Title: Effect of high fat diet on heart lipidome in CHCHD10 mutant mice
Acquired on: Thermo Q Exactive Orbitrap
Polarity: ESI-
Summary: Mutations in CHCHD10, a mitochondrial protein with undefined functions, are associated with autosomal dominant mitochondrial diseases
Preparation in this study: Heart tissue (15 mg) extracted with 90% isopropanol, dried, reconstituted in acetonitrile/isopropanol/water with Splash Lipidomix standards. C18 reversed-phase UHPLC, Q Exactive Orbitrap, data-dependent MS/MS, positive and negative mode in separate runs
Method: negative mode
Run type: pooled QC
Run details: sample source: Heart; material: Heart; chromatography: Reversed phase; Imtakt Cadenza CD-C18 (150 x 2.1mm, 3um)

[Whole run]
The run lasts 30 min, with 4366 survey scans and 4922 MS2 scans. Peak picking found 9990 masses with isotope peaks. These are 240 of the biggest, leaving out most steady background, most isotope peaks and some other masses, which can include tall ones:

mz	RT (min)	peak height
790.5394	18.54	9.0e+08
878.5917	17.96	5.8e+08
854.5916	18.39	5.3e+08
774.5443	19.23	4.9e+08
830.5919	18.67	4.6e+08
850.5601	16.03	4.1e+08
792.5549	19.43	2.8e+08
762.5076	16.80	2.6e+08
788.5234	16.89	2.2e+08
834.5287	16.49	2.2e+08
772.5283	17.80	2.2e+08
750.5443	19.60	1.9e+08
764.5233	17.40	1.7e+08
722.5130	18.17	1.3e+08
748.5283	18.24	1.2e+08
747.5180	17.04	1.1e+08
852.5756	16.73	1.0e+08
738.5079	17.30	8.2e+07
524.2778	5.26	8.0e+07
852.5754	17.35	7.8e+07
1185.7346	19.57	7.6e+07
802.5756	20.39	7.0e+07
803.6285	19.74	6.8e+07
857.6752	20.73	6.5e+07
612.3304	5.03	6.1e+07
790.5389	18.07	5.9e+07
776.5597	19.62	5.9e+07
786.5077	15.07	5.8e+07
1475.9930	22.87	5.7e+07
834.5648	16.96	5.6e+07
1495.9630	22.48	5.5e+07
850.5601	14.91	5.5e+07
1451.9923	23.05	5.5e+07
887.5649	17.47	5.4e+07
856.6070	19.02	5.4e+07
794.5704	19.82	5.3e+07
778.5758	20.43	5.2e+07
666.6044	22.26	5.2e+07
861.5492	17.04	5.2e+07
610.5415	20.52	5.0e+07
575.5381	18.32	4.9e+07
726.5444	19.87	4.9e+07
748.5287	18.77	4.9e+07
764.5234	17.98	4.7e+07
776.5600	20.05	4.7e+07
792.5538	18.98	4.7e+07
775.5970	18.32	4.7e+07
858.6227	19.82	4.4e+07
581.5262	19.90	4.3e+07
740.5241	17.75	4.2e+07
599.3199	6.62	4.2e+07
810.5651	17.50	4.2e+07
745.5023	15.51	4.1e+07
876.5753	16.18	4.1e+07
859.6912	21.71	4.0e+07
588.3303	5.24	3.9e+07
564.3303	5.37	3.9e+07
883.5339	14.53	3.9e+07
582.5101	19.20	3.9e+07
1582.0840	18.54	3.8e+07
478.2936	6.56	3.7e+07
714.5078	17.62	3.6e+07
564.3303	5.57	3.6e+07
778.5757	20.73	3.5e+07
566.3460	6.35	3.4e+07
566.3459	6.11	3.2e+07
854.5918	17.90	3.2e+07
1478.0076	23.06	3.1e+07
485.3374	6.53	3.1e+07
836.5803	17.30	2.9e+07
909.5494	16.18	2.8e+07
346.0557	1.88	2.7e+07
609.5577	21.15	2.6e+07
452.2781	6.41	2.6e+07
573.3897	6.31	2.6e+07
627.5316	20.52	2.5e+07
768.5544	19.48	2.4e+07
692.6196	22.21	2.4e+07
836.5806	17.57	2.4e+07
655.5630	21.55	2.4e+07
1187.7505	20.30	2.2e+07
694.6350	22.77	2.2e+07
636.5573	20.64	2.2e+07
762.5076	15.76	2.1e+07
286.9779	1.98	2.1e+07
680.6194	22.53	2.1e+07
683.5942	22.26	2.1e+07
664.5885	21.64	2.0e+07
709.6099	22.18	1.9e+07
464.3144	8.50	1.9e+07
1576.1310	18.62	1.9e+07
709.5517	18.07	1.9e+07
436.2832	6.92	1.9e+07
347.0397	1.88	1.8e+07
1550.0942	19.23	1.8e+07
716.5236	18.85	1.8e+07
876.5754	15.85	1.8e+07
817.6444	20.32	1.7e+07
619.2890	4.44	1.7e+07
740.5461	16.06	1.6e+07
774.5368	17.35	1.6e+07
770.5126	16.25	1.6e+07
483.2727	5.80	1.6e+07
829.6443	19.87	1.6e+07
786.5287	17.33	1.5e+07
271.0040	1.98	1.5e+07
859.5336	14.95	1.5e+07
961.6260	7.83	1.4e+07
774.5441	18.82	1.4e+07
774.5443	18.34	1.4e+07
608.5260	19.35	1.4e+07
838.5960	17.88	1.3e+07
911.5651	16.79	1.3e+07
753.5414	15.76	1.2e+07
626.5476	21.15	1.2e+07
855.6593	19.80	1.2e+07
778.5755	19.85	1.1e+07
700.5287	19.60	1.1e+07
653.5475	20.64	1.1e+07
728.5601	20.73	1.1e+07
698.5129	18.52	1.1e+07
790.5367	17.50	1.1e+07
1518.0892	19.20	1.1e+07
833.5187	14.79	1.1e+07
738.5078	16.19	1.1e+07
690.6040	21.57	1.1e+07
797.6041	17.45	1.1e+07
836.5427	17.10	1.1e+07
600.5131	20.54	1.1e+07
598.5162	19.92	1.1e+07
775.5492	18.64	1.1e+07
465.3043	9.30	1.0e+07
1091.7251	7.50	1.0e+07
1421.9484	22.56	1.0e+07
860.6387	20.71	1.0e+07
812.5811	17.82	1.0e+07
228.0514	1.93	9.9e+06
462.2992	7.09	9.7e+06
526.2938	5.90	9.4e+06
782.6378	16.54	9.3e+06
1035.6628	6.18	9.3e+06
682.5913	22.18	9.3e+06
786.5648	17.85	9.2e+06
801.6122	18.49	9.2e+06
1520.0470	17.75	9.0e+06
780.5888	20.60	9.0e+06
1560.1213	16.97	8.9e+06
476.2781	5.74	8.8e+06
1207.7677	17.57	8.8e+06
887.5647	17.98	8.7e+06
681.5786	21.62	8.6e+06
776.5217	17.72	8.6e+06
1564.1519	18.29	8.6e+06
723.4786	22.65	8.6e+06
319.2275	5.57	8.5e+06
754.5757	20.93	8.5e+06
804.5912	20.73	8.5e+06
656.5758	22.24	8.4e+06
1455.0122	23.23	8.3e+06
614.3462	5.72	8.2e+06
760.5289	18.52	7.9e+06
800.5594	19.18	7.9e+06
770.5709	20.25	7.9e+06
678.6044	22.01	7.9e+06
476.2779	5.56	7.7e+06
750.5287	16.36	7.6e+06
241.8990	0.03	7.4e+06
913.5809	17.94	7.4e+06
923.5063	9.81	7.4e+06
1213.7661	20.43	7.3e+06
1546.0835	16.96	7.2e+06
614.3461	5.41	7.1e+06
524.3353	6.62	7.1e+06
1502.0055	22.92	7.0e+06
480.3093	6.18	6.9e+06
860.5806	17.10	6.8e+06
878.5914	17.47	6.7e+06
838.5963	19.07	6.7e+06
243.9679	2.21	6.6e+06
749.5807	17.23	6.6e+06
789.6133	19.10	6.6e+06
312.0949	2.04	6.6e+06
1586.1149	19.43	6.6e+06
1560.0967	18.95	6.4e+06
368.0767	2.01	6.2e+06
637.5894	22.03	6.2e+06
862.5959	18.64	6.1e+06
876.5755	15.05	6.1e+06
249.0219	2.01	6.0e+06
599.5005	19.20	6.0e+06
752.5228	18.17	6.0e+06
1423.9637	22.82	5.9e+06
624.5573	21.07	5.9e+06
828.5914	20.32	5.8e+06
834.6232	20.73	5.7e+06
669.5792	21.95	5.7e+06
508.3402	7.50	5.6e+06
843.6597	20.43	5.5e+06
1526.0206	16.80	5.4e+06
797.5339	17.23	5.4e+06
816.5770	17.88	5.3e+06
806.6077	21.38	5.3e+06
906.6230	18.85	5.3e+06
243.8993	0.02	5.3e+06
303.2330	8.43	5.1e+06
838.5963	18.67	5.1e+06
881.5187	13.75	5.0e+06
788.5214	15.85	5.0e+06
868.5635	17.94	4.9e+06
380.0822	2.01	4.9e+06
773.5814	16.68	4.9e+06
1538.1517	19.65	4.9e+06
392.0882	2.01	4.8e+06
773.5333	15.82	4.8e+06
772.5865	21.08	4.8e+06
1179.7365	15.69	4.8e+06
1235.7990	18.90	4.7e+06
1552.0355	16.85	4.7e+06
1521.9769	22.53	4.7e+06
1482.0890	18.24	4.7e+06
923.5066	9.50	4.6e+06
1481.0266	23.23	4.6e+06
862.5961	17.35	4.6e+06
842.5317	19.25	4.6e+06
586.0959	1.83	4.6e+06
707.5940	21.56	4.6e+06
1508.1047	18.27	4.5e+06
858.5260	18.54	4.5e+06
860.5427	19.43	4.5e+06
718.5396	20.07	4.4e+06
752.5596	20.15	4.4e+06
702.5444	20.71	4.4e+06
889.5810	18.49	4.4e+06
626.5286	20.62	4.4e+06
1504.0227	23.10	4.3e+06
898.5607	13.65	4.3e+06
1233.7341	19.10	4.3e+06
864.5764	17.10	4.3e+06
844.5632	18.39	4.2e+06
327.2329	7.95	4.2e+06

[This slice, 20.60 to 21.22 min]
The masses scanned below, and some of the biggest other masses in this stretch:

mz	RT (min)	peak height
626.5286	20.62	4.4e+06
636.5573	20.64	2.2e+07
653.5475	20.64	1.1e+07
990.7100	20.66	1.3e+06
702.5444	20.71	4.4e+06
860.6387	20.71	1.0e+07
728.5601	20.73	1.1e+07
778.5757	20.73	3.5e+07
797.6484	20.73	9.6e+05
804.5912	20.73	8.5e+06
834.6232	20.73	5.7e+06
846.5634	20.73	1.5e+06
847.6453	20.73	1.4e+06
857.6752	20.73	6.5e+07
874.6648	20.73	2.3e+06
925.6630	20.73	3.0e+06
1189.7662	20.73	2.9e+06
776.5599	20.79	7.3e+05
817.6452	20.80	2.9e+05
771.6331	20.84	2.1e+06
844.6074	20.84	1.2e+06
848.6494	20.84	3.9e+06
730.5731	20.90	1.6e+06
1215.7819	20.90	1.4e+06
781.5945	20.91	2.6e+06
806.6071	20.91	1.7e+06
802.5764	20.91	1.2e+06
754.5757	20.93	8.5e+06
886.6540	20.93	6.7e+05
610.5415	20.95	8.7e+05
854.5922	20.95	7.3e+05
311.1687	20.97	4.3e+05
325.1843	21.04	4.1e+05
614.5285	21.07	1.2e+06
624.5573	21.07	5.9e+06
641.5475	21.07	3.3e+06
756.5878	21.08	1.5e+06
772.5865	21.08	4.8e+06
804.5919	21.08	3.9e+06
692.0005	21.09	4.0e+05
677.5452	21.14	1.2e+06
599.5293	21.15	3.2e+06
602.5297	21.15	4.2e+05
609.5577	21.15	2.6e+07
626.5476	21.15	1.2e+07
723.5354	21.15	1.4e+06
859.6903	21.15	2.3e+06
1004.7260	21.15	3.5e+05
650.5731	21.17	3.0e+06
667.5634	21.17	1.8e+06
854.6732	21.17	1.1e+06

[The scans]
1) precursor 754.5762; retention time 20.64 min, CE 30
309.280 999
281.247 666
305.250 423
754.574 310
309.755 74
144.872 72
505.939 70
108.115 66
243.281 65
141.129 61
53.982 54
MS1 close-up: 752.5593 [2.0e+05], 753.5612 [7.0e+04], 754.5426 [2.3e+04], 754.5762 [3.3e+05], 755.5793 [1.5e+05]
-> Ion C43H81NO7P-, likely [M-H]- of C43H82NO7P; structure open. Estimated probability 0.96. Class: Glycerophospholipids.
Peaks:
- 754.574 C43H81NO7P- precursor
- 309.280 C20H37O2-
- 141.129 C9H17O-

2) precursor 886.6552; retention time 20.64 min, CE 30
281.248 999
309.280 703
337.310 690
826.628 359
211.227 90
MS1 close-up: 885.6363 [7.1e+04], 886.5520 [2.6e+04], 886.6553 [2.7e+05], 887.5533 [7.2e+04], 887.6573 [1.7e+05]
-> Ion C49H93NO10P-, likely [M+HCOO]- of C48H92NO8P; structure open. Estimated probability 0.96.
Peaks:
- 309.280 C20H37O2-
- 281.248 C18H33O2-

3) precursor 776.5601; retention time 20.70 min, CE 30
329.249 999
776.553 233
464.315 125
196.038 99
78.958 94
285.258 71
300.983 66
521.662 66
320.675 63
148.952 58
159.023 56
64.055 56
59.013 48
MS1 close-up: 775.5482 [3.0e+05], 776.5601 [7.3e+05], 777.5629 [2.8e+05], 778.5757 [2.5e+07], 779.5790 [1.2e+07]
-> Ion C45H79NO7P-, likely [M-H]- of C45H80NO7P; structure open. Estimated probability 0.97.
Peaks:
- 776.553 C45H79NO7P- precursor
- 464.315 C23H47NO6P-
- 329.249 C22H33O2-
- 285.258 C21H33-
- 196.038 C5H11NO5P-
- 78.958 O3P-
- 59.013 C2H3O2-

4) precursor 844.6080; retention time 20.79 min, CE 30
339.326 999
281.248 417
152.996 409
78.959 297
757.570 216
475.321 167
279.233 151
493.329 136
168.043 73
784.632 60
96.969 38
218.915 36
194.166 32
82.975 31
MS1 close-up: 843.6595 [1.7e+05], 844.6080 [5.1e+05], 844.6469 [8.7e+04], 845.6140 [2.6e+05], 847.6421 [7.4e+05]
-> Ion C46H87NO10P-, likely [M-H]- of C46H88NO10P; structure open. Estimated probability 0.97. Class: Glycerophospholipids.
Peaks:
- 493.329 C25H50O7P-
- 475.321 C25H48O6P-
- 339.326 C22H43O2-
- 281.248 C18H33O2-
- 279.233 C18H31O2-
- 168.043 C4H11NO4P-
- 152.996 C3H6O5P-
- 78.959 O3P-

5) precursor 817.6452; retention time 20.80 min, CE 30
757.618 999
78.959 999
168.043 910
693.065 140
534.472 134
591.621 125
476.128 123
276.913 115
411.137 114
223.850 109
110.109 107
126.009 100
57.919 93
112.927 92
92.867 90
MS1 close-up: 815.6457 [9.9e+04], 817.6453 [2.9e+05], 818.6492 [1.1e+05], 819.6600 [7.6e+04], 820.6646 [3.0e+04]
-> Lipid: SM 39:1;O2 (C44H89N2O6P, [M+HCOO]-).
Peaks:
- 168.043 C4H11NO4P-
- 78.959 O3P-

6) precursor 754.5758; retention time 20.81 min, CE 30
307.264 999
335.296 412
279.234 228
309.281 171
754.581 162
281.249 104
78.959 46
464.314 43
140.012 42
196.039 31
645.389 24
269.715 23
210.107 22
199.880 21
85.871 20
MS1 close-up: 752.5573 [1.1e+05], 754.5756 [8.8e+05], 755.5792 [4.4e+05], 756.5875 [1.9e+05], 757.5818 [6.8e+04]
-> Ion C43H81NO7P-, likely [M-H]- of C43H82NO7P; structure open. Estimated probability 0.97.
Peaks:
- 754.581 C43H81NO7P- precursor
- 464.314 C23H47NO6P-
- 335.296 C22H39O2-
- 307.264 C20H35O2-
- 281.249 C18H33O2-
- 279.234 C18H31O2-
- 140.012 C2H7NO4P-
- 78.959 O3P-

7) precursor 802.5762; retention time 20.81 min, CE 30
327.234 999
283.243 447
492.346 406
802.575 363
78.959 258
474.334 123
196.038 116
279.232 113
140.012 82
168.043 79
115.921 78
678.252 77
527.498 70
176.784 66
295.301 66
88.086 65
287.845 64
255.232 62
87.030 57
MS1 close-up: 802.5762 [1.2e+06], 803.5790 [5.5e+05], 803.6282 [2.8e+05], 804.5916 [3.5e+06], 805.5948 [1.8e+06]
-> Ion C47H81NO7P-, likely [M-H]- of C47H82NO7P; structure open. Estimated probability 0.96.
Peaks:
- 802.575 C47H81NO7P- precursor
- 492.346 C25H51NO6P-
- 474.334 C25H49NO5P-
- 327.234 C22H31O2-
- 295.301 C20H39O-
- 283.243 C21H31-
- 279.232 C18H31O2-
- 255.232 C16H31O2-
- 196.038 C5H11NO5P-
- 168.043 C4H11NO4P-
- 140.012 C2H7NO4P-
- 78.959 O3P-

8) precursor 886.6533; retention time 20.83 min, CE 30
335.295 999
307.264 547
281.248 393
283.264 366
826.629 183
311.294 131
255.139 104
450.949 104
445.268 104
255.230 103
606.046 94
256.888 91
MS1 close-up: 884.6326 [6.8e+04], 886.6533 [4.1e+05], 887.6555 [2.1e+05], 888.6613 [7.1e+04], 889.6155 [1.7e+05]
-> Level 3: PC 40:2 | C48H92NO8P | [M+HCOO]-. Only the total of carbons and double bonds is known.
Peaks:
- 335.295 C22H39O2-
- 311.294 C20H39O2-
- 307.264 C20H35O2-
- 283.264 C18H35O2-
- 281.248 C18H33O2-
- 255.139 C17H19O2-

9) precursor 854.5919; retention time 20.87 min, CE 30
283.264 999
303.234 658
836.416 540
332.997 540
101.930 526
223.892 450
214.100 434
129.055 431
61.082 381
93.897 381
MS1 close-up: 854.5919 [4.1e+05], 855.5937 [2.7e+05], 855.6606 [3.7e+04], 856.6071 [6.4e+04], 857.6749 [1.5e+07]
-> Probably PC 38:4, C46H84NO8P, as [M+HCOO]-.

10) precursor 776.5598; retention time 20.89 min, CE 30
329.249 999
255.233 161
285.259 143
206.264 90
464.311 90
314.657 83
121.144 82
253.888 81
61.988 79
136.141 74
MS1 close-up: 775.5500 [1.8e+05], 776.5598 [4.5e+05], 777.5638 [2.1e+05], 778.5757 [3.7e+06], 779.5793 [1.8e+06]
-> Ion C45H79NO7P-, likely [M-H]- of C45H80NO7P; structure open. Estimated probability 0.95.
Peaks:
- 329.249 C22H33O2-
- 285.259 C21H33-
- 255.233 C16H31O2-

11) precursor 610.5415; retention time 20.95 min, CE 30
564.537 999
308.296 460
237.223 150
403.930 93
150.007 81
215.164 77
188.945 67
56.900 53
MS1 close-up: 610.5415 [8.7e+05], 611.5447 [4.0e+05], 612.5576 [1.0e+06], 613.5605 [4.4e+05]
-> Ion formula C37H72NO5-; adduct and structure open. Estimated probability 1.00.
Peaks:
- 564.537 C36H70NO3- loss of CH2O2
- 308.296 C20H38NO-
- 237.223 C16H29O-
- 215.164 C12H23O3-

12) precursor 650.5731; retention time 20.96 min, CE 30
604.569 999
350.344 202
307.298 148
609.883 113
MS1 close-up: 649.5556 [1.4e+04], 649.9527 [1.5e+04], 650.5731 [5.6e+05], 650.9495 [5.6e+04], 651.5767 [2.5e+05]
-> Ion formula C40H76NO5-; adduct and structure open. Estimated probability 0.99.
Peaks:
- 604.569 C39H74NO3- loss of CH2O2

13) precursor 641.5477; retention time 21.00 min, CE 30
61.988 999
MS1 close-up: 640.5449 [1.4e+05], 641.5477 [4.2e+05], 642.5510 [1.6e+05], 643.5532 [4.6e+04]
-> Tentative formulas, best first: C37H73N2O6-, score 0.60. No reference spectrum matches.

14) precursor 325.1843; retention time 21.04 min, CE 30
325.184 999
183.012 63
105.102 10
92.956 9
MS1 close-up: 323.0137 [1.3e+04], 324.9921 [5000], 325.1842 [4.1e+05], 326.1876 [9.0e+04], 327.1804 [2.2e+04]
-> Ion formula probably C18H29O3S-. Estimated probability 0.55.
Peaks:
- 325.184 C18H29O3S- precursor
- 183.012 C8H7O3S-

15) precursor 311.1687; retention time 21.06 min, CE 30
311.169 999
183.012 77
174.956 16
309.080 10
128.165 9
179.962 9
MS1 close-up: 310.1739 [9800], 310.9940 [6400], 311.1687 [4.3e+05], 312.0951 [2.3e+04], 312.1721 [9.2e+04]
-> Ion formula probably C17H27O3S-. Estimated probability 0.64.
Peaks:
- 311.169 C17H27O3S- precursor
- 183.012 C8H7O3S-
Candidates for C17H28O3S [M-H]-, with the chance of each:
- C11-LAS, CCCCCCC(CCCC)c1ccc(S(=O)(=O)O)cc1 (0.18)
- 4-undecan-3-ylbenzenesulfonic acid, CCCCCCCCC(CC)c1ccc(S(=O)(=O)O)cc1 (0.04)
- 4-undecylbenzenesulfonic acid, CCCCCCCCCCCc1ccc(S(=O)(=O)O)cc1 (0.04)
- none of these (0.74)

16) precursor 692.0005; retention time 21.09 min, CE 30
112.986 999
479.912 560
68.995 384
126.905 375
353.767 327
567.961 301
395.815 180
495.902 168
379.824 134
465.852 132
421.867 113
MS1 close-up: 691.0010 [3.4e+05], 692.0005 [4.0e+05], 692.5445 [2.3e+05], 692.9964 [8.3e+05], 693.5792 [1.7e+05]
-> Reads as inorganic or metal-containing ion. Estimated probability 0.80.

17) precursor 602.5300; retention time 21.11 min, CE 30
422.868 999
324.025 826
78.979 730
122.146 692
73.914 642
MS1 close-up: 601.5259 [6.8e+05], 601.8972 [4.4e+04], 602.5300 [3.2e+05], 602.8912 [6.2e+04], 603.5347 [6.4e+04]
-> Reads as inorganic or metal-containing ion. Estimated probability 0.65.

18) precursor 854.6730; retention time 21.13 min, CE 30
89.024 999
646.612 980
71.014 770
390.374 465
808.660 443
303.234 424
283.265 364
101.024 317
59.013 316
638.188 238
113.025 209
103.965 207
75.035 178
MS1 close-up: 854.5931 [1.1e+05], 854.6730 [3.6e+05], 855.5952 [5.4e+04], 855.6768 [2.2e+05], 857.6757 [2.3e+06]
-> Ion C49H92NO10-, likely [M+HCOO]- of C48H91NO8; structure open. Estimated probability 0.71.
Peaks:
- 390.374 C26H48NO-
- 303.234 C20H31O2-
- 113.025 C5H5O3-
- 101.024 C4H5O3-
- 89.024 C3H5O3-
- 71.014 C3H3O2-
- 59.013 C2H3O2-

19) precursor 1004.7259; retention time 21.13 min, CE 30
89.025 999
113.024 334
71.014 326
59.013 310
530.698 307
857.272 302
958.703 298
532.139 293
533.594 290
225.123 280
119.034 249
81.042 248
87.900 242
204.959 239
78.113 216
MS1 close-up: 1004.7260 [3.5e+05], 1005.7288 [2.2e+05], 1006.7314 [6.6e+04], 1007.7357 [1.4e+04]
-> Ion formula probably C54H102NO15-. Estimated probability 0.56.
Peaks:
- 119.034 C4H7O4-
- 113.024 C5H5O3-
- 89.025 C3H5O3-
- 71.014 C3H3O2-
- 59.013 C2H3O2-

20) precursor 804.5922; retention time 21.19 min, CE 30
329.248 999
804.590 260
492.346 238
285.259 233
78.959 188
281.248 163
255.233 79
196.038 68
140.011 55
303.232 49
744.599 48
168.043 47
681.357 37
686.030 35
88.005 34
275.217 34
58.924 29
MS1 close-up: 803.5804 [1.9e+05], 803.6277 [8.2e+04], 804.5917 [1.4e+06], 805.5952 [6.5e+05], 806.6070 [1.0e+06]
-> A weak lead: PE O-42:6, C47H84NO7P, [M-H]-. Estimated probability 0.52.
Peaks:
- 804.590 C47H83NO7P- precursor
- 492.346 C25H51NO6P-
- 329.248 C22H33O2-
- 303.232 C20H31O2-
- 285.259 C21H33-
- 281.248 C18H33O2-
- 255.233 C16H31O2-
- 196.038 C5H11NO5P-
- 168.043 C4H11NO4P-
- 140.011 C2H7NO4P-
- 78.959 O3P-

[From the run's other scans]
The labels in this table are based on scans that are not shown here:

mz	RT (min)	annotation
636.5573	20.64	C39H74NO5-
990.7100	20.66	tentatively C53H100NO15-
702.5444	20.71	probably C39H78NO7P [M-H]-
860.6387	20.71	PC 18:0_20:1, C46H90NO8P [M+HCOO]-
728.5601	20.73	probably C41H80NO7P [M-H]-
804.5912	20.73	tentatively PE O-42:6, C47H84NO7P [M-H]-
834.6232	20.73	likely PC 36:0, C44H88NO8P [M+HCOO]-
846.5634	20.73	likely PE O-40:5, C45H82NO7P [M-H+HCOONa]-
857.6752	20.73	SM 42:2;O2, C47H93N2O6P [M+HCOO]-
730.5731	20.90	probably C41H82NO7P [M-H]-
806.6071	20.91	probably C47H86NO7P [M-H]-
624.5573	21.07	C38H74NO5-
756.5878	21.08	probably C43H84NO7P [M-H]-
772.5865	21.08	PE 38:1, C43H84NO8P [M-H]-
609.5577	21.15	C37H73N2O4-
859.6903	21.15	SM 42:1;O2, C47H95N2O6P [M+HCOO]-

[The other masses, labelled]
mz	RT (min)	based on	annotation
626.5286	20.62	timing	probably [M+Cl]- of the molecule that gives 636.5573 (C38H73NO3)
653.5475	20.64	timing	probably [M+NO3]- of the molecule that gives 636.5573 (C38H73NO3)
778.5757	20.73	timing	probably [M-H]- of the molecule that gives 846.5634 (likely PE O-40:5)
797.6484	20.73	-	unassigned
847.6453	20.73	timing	probably [M+Cl]- of the molecule that gives 857.6752 (SM 42:2;O2)
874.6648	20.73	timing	probably [M+NO3]- of the molecule that gives 857.6752 (SM 42:2;O2)
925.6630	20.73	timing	probably [M+HCOO+HCOONa]- of the molecule that gives 857.6752 (SM 42:2;O2)
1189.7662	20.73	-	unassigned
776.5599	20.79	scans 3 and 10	probably C45H80NO7P [M-H]-
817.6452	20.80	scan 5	SM 39:1;O2, C44H89N2O6P [M+HCOO]-
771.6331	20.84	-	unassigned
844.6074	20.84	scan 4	probably C46H88NO10P [M-H]-
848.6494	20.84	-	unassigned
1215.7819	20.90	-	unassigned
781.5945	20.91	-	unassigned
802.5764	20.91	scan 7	probably C47H82NO7P [M-H]-
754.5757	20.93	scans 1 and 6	probably C43H82NO7P [M-H]-
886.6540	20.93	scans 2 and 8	PC 40:2, C48H92NO8P [M+HCOO]-
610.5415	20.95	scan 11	C37H72NO5-
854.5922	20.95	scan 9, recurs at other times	likely PC 38:4, C46H84NO8P [M+HCOO]- (perhaps background, or a peak's tail)
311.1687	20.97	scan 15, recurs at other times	tentatively C17H27O3S- (perhaps background, or a peak's tail)
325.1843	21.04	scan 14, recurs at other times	tentatively C18H29O3S- (perhaps background, or a peak's tail)
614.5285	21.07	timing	probably [M+Cl]- of the molecule that gives 624.5573 (C37H73NO3)
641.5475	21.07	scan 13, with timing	probably [M+NO3]- of the molecule that gives 624.5573 (C37H73NO3)
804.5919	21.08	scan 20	tentatively PE O-42:6, C47H84NO7P [M-H]-
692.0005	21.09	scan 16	probably an inorganic or metal-containing ion
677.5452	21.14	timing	probably [M+HCOO+HCOONa]- of the molecule that gives 609.5577 (C36H72N2O2)
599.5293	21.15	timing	probably [M+Cl]- of the molecule that gives 609.5577 (C36H72N2O2)
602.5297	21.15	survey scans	probably an isotope peak of 599.5293
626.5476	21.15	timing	probably [M+Na-2H]- of the molecule that gives 650.5731 (C39H75NO3)
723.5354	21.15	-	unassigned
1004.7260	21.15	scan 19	tentatively C54H102NO15-
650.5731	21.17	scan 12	C40H76NO5-, which with 667.5634 and 626.5476 fits [M+HCOO]- of C39H75NO3
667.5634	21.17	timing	probably [M+NO3]- of the molecule that gives 650.5731 (C39H75NO3)
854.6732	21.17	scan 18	probably C48H91NO8 [M+HCOO]-

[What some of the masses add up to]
- At 20.64 min, 3 masses probably come from one molecule, C38H73NO3: 636.5573 [M+HCOO]-, 626.5286 [M+Cl]- and 653.5475 [M+NO3]-.
- At 20.73 min, 4 masses probably come from one molecule, SM 42:2;O2 (C47H93N2O6P): 857.6752 [M+HCOO]-, 847.6453 [M+Cl]-, 874.6648 [M+NO3]- and 925.6630 [M+HCOO+HCOONa]-.
- At 20.73 min, 2 masses probably come from one molecule, likely PE O-40:5 (C45H82NO7P): 846.5634 [M-H+HCOONa]- and 778.5757 [M-H]-.
- At 21.07 min, 3 masses probably come from one molecule, C37H73NO3: 624.5573 [M+HCOO]-, 614.5285 [M+Cl]- and 641.5475 [M+NO3]-.
- At 21.15 min, 3 masses probably come from one molecule, C36H72N2O2: 609.5577 [M+HCOO]-, 599.5293 [M+Cl]- and 677.5452 [M+HCOO+HCOONa]-.
- At 21.17 min, 3 masses probably come from one molecule, C39H75NO3: 650.5731 [M+HCOO]-, 667.5634 [M+NO3]- and 626.5476 [M+Na-2H]-.